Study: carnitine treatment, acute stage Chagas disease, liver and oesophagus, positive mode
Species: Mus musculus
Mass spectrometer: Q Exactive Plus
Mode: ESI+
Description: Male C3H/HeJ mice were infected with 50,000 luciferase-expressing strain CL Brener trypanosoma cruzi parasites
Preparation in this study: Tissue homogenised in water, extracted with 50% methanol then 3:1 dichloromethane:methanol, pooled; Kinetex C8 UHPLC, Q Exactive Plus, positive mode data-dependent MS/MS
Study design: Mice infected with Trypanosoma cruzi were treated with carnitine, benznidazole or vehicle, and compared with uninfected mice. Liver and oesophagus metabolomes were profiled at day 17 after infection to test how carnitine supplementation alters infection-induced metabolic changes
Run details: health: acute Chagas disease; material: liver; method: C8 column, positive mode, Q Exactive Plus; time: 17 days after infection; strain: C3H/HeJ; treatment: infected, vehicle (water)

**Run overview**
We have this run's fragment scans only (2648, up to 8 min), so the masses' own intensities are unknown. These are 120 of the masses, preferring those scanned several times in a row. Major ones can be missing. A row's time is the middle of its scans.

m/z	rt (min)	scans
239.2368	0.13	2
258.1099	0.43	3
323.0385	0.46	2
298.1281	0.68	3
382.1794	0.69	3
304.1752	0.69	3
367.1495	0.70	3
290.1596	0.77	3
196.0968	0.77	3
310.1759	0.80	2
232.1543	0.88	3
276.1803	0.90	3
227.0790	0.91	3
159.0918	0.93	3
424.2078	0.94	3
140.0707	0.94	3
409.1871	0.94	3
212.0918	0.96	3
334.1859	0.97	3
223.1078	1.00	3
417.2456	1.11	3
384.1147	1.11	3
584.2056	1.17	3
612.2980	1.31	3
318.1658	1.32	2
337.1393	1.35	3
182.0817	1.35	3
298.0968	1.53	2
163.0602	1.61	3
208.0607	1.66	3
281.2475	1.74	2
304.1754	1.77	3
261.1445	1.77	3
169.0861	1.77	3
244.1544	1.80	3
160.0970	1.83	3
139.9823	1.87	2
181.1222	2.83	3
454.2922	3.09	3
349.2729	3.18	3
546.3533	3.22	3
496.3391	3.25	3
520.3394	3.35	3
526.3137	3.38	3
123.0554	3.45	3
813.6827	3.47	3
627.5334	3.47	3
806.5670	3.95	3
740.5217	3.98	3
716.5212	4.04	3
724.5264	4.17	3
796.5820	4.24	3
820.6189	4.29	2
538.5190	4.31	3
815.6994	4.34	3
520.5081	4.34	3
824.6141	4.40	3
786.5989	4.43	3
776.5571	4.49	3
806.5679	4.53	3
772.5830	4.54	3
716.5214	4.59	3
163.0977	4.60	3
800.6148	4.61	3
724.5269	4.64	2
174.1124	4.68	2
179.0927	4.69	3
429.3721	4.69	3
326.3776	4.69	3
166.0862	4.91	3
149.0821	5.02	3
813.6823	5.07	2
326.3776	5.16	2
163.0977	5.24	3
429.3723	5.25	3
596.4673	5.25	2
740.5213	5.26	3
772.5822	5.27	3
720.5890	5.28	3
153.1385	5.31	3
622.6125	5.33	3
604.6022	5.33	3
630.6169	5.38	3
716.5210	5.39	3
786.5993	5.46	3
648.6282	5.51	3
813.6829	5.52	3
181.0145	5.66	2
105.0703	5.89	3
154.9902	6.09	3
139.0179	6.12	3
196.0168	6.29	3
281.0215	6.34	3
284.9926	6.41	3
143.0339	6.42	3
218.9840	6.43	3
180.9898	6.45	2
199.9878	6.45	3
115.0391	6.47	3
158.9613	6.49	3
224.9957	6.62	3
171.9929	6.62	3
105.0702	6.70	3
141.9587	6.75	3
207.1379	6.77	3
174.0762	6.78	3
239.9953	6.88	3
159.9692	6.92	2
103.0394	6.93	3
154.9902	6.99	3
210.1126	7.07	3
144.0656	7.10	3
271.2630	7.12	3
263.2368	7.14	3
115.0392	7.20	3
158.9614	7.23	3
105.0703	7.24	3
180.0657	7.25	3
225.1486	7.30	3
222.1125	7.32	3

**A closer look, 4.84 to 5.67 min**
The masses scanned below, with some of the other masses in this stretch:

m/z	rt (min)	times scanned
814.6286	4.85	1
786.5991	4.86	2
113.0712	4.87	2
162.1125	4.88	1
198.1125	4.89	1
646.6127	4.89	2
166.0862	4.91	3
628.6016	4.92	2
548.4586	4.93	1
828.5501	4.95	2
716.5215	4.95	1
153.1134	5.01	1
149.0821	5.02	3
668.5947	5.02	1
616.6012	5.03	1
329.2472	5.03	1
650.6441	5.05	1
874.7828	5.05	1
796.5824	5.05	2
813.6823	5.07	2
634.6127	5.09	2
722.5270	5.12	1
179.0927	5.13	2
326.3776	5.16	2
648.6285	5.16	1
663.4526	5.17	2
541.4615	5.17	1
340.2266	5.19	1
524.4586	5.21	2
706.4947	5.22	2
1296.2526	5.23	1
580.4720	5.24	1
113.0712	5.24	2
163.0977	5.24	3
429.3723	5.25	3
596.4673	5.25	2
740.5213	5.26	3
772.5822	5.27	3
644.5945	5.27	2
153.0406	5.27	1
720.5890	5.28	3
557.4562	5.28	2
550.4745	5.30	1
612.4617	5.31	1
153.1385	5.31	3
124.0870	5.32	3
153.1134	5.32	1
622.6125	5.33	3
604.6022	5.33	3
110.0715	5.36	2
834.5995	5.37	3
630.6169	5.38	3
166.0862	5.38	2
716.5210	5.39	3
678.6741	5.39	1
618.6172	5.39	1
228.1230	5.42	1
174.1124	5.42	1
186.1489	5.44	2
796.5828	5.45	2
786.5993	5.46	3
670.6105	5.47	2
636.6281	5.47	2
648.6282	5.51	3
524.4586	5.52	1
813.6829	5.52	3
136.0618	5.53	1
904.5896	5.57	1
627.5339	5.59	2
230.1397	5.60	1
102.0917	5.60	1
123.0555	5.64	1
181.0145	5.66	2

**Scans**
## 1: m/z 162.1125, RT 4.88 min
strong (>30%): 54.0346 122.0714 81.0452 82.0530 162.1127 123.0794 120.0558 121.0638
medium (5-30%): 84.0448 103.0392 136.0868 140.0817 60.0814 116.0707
Tentative composition C7H16NO3+. Some main peaks are unassigned, so the spectrum may be mixed.

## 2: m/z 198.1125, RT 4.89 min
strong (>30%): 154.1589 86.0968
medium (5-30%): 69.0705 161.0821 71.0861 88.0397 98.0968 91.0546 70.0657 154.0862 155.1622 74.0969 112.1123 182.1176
Ion formula C10H16NO3+; adduct and structure open. Another ion of the same compound would help confirm this. Estimated probability 0.96.
Peaks: 69.0705 = C5H9+; 70.0657 = C4H8N+; 71.0861 = C5H11+; 74.0969 = C4H12N+; 86.0968 = C5H12N+; 88.0397 = C3H6NO2+; 91.0546 = C7H7+; 98.0968 = C6H12N+; 112.1123 = C7H14N+ (C3H2O3 lost); 154.0862 = C8H12NO2+ (C2H4O lost)

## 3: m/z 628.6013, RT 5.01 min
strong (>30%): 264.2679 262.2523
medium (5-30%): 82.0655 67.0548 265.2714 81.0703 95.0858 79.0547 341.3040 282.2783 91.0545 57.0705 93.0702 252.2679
ceramide; Cer 42:3;O2; C42H79NO3; [M+H-H2O]+. Sum composition; the individual chains are not resolved.
Peaks: 57.0705 = C4H9+; 67.0548 = C5H7+; 79.0547 = C6H7+; 81.0703 = C6H9+; 82.0655 = C5H8N+; 91.0545 = C7H7+; 93.0702 = C7H9+; 95.0858 = C7H11+

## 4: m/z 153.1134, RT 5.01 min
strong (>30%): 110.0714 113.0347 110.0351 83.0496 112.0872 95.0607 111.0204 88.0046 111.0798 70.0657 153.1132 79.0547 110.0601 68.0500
Ion formula C7H13N4+; adduct and structure open. Estimated probability 0.98.
Peaks: 68.0500 = C4H6N+ (C3H7N3 lost); 70.0657 = C4H8N+ (C3H5N3 lost); 95.0607 = C5H7N2+ (C2H6N2 lost); 110.0714 = C5H8N3+ (C2H5N lost); 112.0872 = C5H10N3+ (C2H3N lost); 153.1132 = C7H13N4+ (precursor)

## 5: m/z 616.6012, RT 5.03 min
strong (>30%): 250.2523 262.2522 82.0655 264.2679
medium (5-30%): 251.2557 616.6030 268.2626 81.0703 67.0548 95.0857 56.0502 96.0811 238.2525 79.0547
Level 3: Cer 41:2;O2 | C41H79NO3 | [M+H-H2O]+.
Peaks: 56.0502 = C3H6N+; 67.0548 = C5H7+; 79.0547 = C6H7+; 81.0703 = C6H9+; 82.0655 = C5H8N+; 95.0857 = C7H11+; 96.0811 = C6H10N+; 238.2525 = C16H32N+; 250.2523 = C17H32N+; 264.2679 = C18H34N+; 616.6030 = C41H78NO2+ (precursor)

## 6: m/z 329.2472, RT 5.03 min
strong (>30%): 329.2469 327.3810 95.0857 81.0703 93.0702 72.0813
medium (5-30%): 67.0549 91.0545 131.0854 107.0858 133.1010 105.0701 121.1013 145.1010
Ion formula C22H33O2+; adduct and structure open. Estimated probability 1.00.
Peaks: 67.0549 = C5H7+; 81.0703 = C6H9+; 91.0545 = C7H7+; 93.0702 = C7H9+; 95.0857 = C7H11+; 105.0701 = C8H9+; 107.0858 = C8H11+; 121.1013 = C9H13+; 131.0854 = C10H11+; 133.1010 = C10H13+; 145.1010 = C11H13+; 329.2469 = C22H33O2+ (precursor)

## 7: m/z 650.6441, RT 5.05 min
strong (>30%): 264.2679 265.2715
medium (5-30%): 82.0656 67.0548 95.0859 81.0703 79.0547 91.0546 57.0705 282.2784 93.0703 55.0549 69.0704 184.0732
ceramide; Cer 18:1;O2/24:0; C42H83NO3; [M+H]+. Double-bond positions are not determined.
Peaks: 55.0549 = C4H7+; 57.0705 = C4H9+; 67.0548 = C5H7+; 69.0704 = C5H9+; 79.0547 = C6H7+; 81.0703 = C6H9+; 82.0656 = C5H8N+; 91.0546 = C7H7+; 93.0703 = C7H9+; 95.0859 = C7H11+; 264.2679 = C18H34N+; 282.2784 = C18H36NO+

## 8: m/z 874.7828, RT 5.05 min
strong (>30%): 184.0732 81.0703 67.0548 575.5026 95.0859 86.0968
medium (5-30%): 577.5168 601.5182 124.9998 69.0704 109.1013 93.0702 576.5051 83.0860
The ion is best explained as C55H104NO6+.
Peaks: 67.0548 = C5H7+; 69.0704 = C5H9+; 81.0703 = C6H9+; 83.0860 = C6H11+; 86.0968 = C5H12N+; 93.0702 = C7H9+; 95.0859 = C7H11+; 109.1013 = C8H13+; 575.5026 = C37H67O4+; 601.5182 = C39H69O4+

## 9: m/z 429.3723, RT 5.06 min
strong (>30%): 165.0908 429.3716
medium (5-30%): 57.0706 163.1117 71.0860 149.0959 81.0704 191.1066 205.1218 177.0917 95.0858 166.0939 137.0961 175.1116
Ion formula C29H49O2+; adduct and structure open. Estimated probability 0.99. Class: Prenol lipids.
Peaks: 57.0706 = C4H9+; 71.0860 = C5H11+; 81.0704 = C6H9+; 95.0858 = C7H11+; 137.0961 = C9H13O+; 149.0959 = C10H13O+; 163.1117 = C11H15O+; 165.0908 = C10H13O2+; 175.1116 = C12H15O+; 177.0917 = C11H13O2+; 191.1066 = C12H15O2+; 205.1218 = C13H17O2+; 429.3716 = C29H49O2+ (precursor)
Candidates, with the chance of each: 12% Cc1c(C)c2c(c(C)c1O)C=CC(C)(CCCC(C)CCCC(C)CCCC(C)C)O2 as [M+H]+; 9% Tocopherylquinone, CC1=C(C)C(=O)C(CCC(C)(O)CCCC(C)CCCC(C)CCCC(C)C)=C(C)C1=O as [M+H-H2O]+; 4% Cc1c(C)c2c(c(C)c1O)CCC(C)(CCCC(C)CCCC(C)CCCC(C)(C)O)O2 as [M+H-H2O]+; 3% 13-hydroxy-alpha-tocopherol, Cc1c(C)c2c(c(C)c1O)CCC(C)(CCCC(C)CCCC(C)CCCC(C)CO)O2 as [M+H-H2O]+; 72% none of these

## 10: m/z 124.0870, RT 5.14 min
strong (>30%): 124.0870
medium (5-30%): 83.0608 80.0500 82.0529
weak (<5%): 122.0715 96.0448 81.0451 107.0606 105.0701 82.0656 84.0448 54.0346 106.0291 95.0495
Ion formula C6H10N3+; adduct and structure open. Estimated probability 1.00. Class: Diazines.
Peaks: 54.0346 = C3H4N+ (C3H6N2 lost); 80.0500 = C5H6N+ (CH4N2 lost); 81.0451 = C4H5N2+ (C2H5N lost); 82.0656 = C5H8N+ (CH2N2 lost); 83.0608 = C4H7N2+ (C2H3N lost); 107.0606 = C6H7N2+ (NH3 lost); 124.0870 = C6H10N3+ (precursor)

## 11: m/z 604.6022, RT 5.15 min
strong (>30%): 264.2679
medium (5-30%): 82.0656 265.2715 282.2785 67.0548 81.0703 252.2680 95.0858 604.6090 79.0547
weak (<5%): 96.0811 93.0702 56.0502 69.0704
[M+H-H2O]+ of Cer 18:1;O2/22:0, C40H79NO3 (rule-based lipid annotation).
Peaks: 56.0502 = C3H6N+; 67.0548 = C5H7+; 69.0704 = C5H9+; 79.0547 = C6H7+; 81.0703 = C6H9+; 82.0656 = C5H8N+; 93.0702 = C7H9+; 95.0858 = C7H11+; 96.0811 = C6H10N+; 252.2680 = C17H34N+; 264.2679 = C18H34N+; 282.2785 = C18H36NO+; 604.6090 = C40H78NO2+ (precursor)

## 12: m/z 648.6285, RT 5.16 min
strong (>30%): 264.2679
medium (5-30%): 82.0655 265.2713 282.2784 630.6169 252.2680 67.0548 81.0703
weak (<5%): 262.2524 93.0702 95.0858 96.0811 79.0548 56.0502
Lipid: Cer 18:1;O2/24:1 (C42H81NO3, [M+H]+). Double-bond positions are not determined.
Peaks: 56.0502 = C3H6N+; 67.0548 = C5H7+; 79.0548 = C6H7+; 81.0703 = C6H9+; 82.0655 = C5H8N+; 93.0702 = C7H9+; 95.0858 = C7H11+; 96.0811 = C6H10N+; 252.2680 = C17H34N+; 262.2524 = C18H32N+; 630.6169 = C42H80NO2+ (H2O lost)

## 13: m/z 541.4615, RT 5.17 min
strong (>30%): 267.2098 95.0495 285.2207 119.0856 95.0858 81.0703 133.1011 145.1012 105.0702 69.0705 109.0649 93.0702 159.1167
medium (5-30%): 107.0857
Ion formula C36H61O3+; adduct and structure open. Estimated probability 0.91.
Peaks: 69.0705 = C5H9+; 81.0703 = C6H9+; 93.0702 = C7H9+; 95.0495 = C6H7O+; 95.0858 = C7H11+; 105.0702 = C8H9+; 107.0857 = C8H11+; 109.0649 = C7H9O+; 119.0856 = C9H11+; 133.1011 = C10H13+; 145.1012 = C11H13+; 159.1167 = C12H15+; 285.2207 = C20H29O+
Candidates for C36H60O3 [M+H]+, with the chance of each: 16% CCCCCCCCCCCCCCCC(=O)OCC=C(C)C=CC=C(C)C=CC12OC1(C)CCCC2(C)C; 84% none of these

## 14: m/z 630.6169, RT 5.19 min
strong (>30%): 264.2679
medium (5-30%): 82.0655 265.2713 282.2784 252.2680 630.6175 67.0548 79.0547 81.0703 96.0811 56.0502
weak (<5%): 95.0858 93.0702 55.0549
Ion formula C42H80NO2+; adduct and structure open.

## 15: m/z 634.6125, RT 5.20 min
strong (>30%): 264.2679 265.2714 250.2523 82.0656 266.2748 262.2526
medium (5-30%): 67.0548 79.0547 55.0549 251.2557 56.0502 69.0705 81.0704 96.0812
Appears at about the same time as scan 5, and together they fit one molecule, C41H79NO3, as [M+H-H2O]+ there and [M+H]+ here. ceramide; Cer 41:2;O2; C41H79NO3; [M+H]+.
Peaks: 55.0549 = C4H7+; 56.0502 = C3H6N+; 67.0548 = C5H7+; 69.0705 = C5H9+; 79.0547 = C6H7+; 81.0704 = C6H9+; 82.0656 = C5H8N+; 96.0812 = C6H10N+; 250.2523 = C17H32N+; 262.2526 = C18H32N+; 264.2679 = C18H34N+

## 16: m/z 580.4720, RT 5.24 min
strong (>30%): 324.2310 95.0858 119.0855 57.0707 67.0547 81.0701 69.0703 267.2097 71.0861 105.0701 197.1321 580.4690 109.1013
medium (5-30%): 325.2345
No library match. No confident formula. Fragments with one fitting formula: 119.0855 C9H11+, 109.1013 C8H13+, 105.0701 C8H9+, 95.0858 C7H11+, 81.0701 C6H9+, 71.0861 C5H11+, 69.0703 C5H9+, 67.0547 C5H7+, 57.0707 C4H9+.

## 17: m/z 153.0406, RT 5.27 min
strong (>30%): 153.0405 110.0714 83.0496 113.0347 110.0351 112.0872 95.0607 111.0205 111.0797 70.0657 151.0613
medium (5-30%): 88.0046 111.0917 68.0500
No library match. No confident formula. Precursor loses HNCO to 110.0351. Fragments with one fitting formula: 110.0351 C4H4N3O+, 83.0496 C5H7O+.

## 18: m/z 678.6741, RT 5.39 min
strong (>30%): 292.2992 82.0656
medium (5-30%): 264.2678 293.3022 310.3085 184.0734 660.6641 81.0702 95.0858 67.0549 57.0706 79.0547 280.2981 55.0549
Ion C44H88NO3+, likely [M+H]+ of C44H87NO3; structure open. Estimated probability 0.97. Class: Sphingolipids.
Peaks: 55.0549 = C4H7+; 57.0706 = C4H9+; 67.0549 = C5H7+; 79.0547 = C6H7+; 81.0702 = C6H9+; 82.0656 = C5H8N+; 95.0858 = C7H11+; 292.2992 = C20H38N+; 660.6641 = C44H86NO2+ (H2O lost)

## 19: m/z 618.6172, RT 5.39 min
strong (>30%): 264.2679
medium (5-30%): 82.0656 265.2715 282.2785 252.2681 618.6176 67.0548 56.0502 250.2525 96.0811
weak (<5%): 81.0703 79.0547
Cer 18:1;O2/23:0, C41H81NO3, [M+H-H2O]+; ceramide by its class-specific fragments. Double-bond positions are not determined.
Peaks: 56.0502 = C3H6N+; 67.0548 = C5H7+; 79.0547 = C6H7+; 81.0703 = C6H9+; 82.0656 = C5H8N+; 96.0811 = C6H10N+; 250.2525 = C17H32N+; 252.2681 = C17H34N+; 264.2679 = C18H34N+; 282.2785 = C18H36NO+; 618.6176 = C41H80NO2+ (precursor)

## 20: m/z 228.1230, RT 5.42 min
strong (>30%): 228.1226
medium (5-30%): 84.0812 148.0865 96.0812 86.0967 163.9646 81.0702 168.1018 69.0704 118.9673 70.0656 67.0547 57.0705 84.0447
Ion formula C11H18NO4+; adduct and structure open. Estimated probability 0.95.
Peaks: 57.0705 = C4H9+; 67.0547 = C5H7+; 69.0704 = C5H9+; 70.0656 = C4H8N+; 81.0702 = C6H9+; 84.0447 = C4H6NO+; 84.0812 = C5H10N+; 86.0967 = C5H12N+; 96.0812 = C6H10N+; 168.1018 = C9H14NO2+ (C2H4O2 lost); 228.1226 = C11H18NO4+ (precursor)

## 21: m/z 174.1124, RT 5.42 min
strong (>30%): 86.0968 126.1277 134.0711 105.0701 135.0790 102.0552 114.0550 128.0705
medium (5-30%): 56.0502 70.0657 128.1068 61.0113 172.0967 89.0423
Ion C8H16NO3+, likely [M+H]+ of C8H15NO3; structure open. Estimated probability 0.72.
Peaks: 56.0502 = C3H6N+; 70.0657 = C4H8N+; 86.0968 = C5H12N+ (C3H4O3 lost); 102.0552 = C4H8NO2+ (C4H8O lost); 114.0550 = C5H8NO2+ (C3H8O lost); 128.0705 = C6H10NO2+ (C2H6O lost); 128.1068 = C7H14NO+ (CH2O2 lost)

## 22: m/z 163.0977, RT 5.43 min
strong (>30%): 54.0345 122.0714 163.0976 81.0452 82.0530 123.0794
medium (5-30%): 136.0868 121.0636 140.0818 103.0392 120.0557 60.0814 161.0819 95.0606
Ion formula C8H11N4+; adduct and structure open. Estimated probability 1.00.
Peaks: 54.0345 = C3H4N+; 81.0452 = C4H5N2+ (C4H6N2 lost); 95.0606 = C5H7N2+ (C3H4N2 lost); 120.0557 = C6H6N3+ (C2H5N lost); 121.0636 = C6H7N3+•; 122.0714 = C6H8N3+ (C2H3N lost); 123.0794 = C6H9N3+•; 136.0868 = C7H10N3+ (HCN lost); 163.0976 = C8H11N4+ (precursor)

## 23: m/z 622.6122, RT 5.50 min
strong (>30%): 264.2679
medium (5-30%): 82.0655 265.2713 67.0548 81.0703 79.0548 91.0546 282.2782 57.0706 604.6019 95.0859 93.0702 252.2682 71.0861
This mass peaks at the same time as that of scan 11, and together they fit one molecule, C40H79NO3, as [M+H-H2O]+ there and [M+H]+ here. ceramide; Cer 18:1;O2/22:0; C40H79NO3; [M+H]+.
Peaks: 57.0706 = C4H9+; 67.0548 = C5H7+; 71.0861 = C5H11+; 79.0548 = C6H7+; 81.0703 = C6H9+; 82.0655 = C5H8N+; 91.0546 = C7H7+; 93.0702 = C7H9+; 95.0859 = C7H11+; 252.2682 = C17H34N+; 264.2679 = C18H34N+; 604.6019 = C40H78NO2+ (H2O lost)

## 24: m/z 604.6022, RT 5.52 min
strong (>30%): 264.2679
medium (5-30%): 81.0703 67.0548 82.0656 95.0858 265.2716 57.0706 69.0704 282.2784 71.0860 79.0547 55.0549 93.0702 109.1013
ceramide; Cer 18:1;O2/22:0; C40H79NO3; [M+H-H2O]+.
Peaks: 55.0549 = C4H7+; 57.0706 = C4H9+; 67.0548 = C5H7+; 69.0704 = C5H9+; 71.0860 = C5H11+; 79.0547 = C6H7+; 81.0703 = C6H9+; 82.0656 = C5H8N+; 93.0702 = C7H9+; 95.0858 = C7H11+; 109.1013 = C8H13+

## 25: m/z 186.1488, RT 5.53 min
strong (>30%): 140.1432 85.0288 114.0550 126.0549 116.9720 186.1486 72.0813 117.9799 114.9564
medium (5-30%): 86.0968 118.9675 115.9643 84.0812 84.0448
Ion C10H20NO2+, likely [M+H]+ of C10H19NO2; structure open. Estimated probability 0.88.
Peaks: 72.0813 = C4H10N+; 84.0448 = C4H6NO+; 84.0812 = C5H10N+; 85.0288 = C4H5O2+; 86.0968 = C5H12N+; 114.0550 = C5H8NO2+ (C5H12 lost); 140.1432 = C9H18N+ (CH2O2 lost); 186.1486 = C10H20NO2+ (precursor)

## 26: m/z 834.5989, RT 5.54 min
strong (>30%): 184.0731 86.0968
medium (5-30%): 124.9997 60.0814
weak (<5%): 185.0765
Lipid PC 40:6 (C48H84NO8P, [M+H]+); chains and positions are not fixed. Estimated probability 0.99.
Peaks: 60.0814 = C3H10N+; 86.0968 = C5H12N+; 124.9997 = C2H6O4P+; 184.0731 = C5H15NO4P+

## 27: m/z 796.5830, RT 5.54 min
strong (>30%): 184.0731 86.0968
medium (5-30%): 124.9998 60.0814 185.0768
Ion formula C45H83NO8P+; adduct and structure open. Estimated probability 0.94. Class: Glycerophospholipids.
Peaks: 60.0814 = C3H10N+; 86.0968 = C5H12N+; 124.9998 = C2H6O4P+; 184.0731 = C5H15NO4P+

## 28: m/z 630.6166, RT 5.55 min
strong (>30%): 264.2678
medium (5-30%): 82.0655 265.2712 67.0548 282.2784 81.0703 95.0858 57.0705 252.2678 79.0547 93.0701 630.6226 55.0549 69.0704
Lipid: Cer 18:1;O2/24:1 (C42H81NO3, [M+H-H2O]+). Double-bond positions are not determined.
Peaks: 55.0549 = C4H7+; 57.0705 = C4H9+; 67.0548 = C5H7+; 69.0704 = C5H9+; 79.0547 = C6H7+; 81.0703 = C6H9+; 82.0655 = C5H8N+; 93.0701 = C7H9+; 95.0858 = C7H11+; 282.2784 = C18H36NO+; 630.6226 = C42H80NO2+ (precursor)

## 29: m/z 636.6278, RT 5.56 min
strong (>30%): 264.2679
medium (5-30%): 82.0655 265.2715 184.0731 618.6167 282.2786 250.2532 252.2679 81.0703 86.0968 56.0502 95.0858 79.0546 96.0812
Comes out with scan 19, and the two masses fit one molecule, C41H81NO3, as [M+H-H2O]+ there and [M+H]+ here. [M+H]+ of Cer 18:1;O2/23:0, C41H81NO3 (rule-based lipid annotation).
Peaks: 56.0502 = C3H6N+; 79.0546 = C6H7+; 81.0703 = C6H9+; 82.0655 = C5H8N+; 95.0858 = C7H11+; 96.0812 = C6H10N+; 250.2532 = C17H32N+; 282.2786 = C18H36NO+

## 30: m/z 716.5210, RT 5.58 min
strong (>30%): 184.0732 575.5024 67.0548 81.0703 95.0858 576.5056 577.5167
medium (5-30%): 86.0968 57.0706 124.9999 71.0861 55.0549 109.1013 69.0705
Ion formula C39H75NO8P+; adduct and structure open. Estimated probability 1.00. Class: Glycerophospholipids.
Peaks: 55.0549 = C4H7+; 57.0706 = C4H9+; 67.0548 = C5H7+; 69.0705 = C5H9+; 71.0861 = C5H11+; 81.0703 = C6H9+; 86.0968 = C5H12N+; 95.0858 = C7H11+; 109.1013 = C8H13+; 124.9999 = C2H6O4P+; 184.0732 = C5H15NO4P+; 575.5024 = C37H67O4+

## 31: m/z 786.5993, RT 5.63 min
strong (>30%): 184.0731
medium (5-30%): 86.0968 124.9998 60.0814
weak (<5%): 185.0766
Lipid: PC 36:2 (C44H84NO8P, [M+H]+). Only the total of carbons and double bonds is known.
Peaks: 60.0814 = C3H10N+; 86.0968 = C5H12N+; 124.9998 = C2H6O4P+; 184.0731 = C5H15NO4P+

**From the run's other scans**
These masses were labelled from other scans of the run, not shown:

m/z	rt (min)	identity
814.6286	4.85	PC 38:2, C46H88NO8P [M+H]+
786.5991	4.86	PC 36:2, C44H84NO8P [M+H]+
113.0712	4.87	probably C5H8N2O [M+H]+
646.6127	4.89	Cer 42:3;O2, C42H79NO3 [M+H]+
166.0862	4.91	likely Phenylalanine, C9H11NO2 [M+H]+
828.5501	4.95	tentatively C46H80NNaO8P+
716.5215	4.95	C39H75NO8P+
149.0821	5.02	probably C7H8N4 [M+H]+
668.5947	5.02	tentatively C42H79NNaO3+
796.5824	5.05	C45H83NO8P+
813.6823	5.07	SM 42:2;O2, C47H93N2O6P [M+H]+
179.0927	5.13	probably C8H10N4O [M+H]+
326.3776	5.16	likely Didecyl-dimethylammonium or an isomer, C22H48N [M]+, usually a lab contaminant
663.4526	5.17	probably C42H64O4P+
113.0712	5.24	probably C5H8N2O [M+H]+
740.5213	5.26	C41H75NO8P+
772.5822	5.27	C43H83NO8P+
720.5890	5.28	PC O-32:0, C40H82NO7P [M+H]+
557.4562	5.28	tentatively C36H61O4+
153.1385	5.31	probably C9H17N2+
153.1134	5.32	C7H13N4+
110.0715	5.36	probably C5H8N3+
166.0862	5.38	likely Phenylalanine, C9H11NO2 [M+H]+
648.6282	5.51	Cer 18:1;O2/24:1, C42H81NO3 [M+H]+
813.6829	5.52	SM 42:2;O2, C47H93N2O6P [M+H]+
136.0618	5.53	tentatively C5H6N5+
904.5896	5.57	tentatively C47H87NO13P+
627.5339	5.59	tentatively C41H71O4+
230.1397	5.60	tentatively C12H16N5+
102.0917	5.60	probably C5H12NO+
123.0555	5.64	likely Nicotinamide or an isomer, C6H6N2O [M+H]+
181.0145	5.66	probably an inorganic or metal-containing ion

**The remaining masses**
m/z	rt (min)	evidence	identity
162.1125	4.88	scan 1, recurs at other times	tentatively C7H16NO3+ (the spectrum may be mixed) (perhaps background, or a peak's tail)
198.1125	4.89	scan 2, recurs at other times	probably C10H16NO3+ (perhaps background, or a peak's tail)
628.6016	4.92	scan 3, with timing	probably [M+H-H2O]+ of the molecule that gives 646.6127 (Cer 42:3;O2)
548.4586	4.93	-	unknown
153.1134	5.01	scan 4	C7H13N4+
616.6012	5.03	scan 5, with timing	probably [M+H-H2O]+ of the molecule that gives 634.6127 (Cer 41:2;O2)
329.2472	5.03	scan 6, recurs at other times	C22H33O2+ (perhaps background, or a peak's tail)
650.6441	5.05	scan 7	Cer 18:1;O2/24:0, C42H83NO3 [M+H]+
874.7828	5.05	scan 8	C55H104NO6+
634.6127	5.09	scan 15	Cer 41:2;O2, C41H79NO3 [M+H]+
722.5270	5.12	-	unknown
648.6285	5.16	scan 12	Cer 18:1;O2/24:1, C42H81NO3 [M+H]+
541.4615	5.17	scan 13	C36H61O3+
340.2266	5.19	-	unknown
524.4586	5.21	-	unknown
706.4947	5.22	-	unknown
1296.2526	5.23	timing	probably [2M+H]+ of the molecule that gives 648.6285 (Cer 18:1;O2/24:1)
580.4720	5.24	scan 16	unknown
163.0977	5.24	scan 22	C8H11N4+
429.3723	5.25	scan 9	C29H49O2+
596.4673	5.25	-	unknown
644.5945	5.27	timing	probably [M+Na]+ of the molecule that gives 622.6125 (Cer 18:1;O2/22:0)
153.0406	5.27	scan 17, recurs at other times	unknown (perhaps background, or a peak's tail)
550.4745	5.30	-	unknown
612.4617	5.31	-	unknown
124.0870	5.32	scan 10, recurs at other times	C6H10N3+ (perhaps background, or a peak's tail)
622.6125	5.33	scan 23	Cer 18:1;O2/22:0, C40H79NO3 [M+H]+
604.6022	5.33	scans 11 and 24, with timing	probably [M+H-H2O]+ of the molecule that gives 622.6125 (Cer 18:1;O2/22:0)
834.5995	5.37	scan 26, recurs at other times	PC 40:6, C48H84NO8P [M+H]+ (perhaps background, or a peak's tail)
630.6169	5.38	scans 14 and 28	Cer 18:1;O2/24:1, C42H81NO3 [M+H-H2O]+
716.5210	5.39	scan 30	C39H75NO8P+
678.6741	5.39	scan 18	probably C44H87NO3 [M+H]+
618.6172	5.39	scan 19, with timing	probably [M+H-H2O]+ of the molecule that gives 636.6281 (Cer 18:1;O2/23:0)
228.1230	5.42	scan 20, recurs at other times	C11H18NO4+ (perhaps background, or a peak's tail)
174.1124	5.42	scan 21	probably C8H15NO3 [M+H]+
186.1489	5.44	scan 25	probably C10H19NO2 [M+H]+
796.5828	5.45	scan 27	C45H83NO8P+
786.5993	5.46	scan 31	PC 36:2, C44H84NO8P [M+H]+
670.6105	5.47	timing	probably [M+Na]+ of the molecule that gives 648.6282 (Cer 18:1;O2/24:1)
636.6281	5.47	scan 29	Cer 18:1;O2/23:0, C41H81NO3 [M+H]+
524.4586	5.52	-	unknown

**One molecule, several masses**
- At 4.89 min, 2 masses probably come from one molecule, Cer 42:3;O2 (C42H79NO3): 646.6127 [M+H]+ and 628.6016 [M+H-H2O]+.
- At 5.09 min, 2 masses probably come from one molecule, Cer 41:2;O2 (C41H79NO3): 634.6127 [M+H]+ and 616.6012 [M+H-H2O]+.
- At 5.16 min, 2 masses probably come from one molecule, Cer 18:1;O2/24:1 (C42H81NO3): 648.6285 [M+H]+ and 1296.2526 [2M+H]+.
- At 5.33 min, 3 masses probably come from one molecule, Cer 18:1;O2/22:0 (C40H79NO3): 622.6125 [M+H]+, 644.5945 [M+Na]+ and 604.6022 [M+H-H2O]+.
- At 5.47 min, 2 masses probably come from one molecule, Cer 18:1;O2/23:0 (C41H81NO3): 636.6281 [M+H]+ and 618.6172 [M+H-H2O]+.
- At 5.51 min, 2 masses probably come from one molecule, Cer 18:1;O2/24:1 (C42H81NO3): 648.6282 [M+H]+ and 670.6105 [M+Na]+.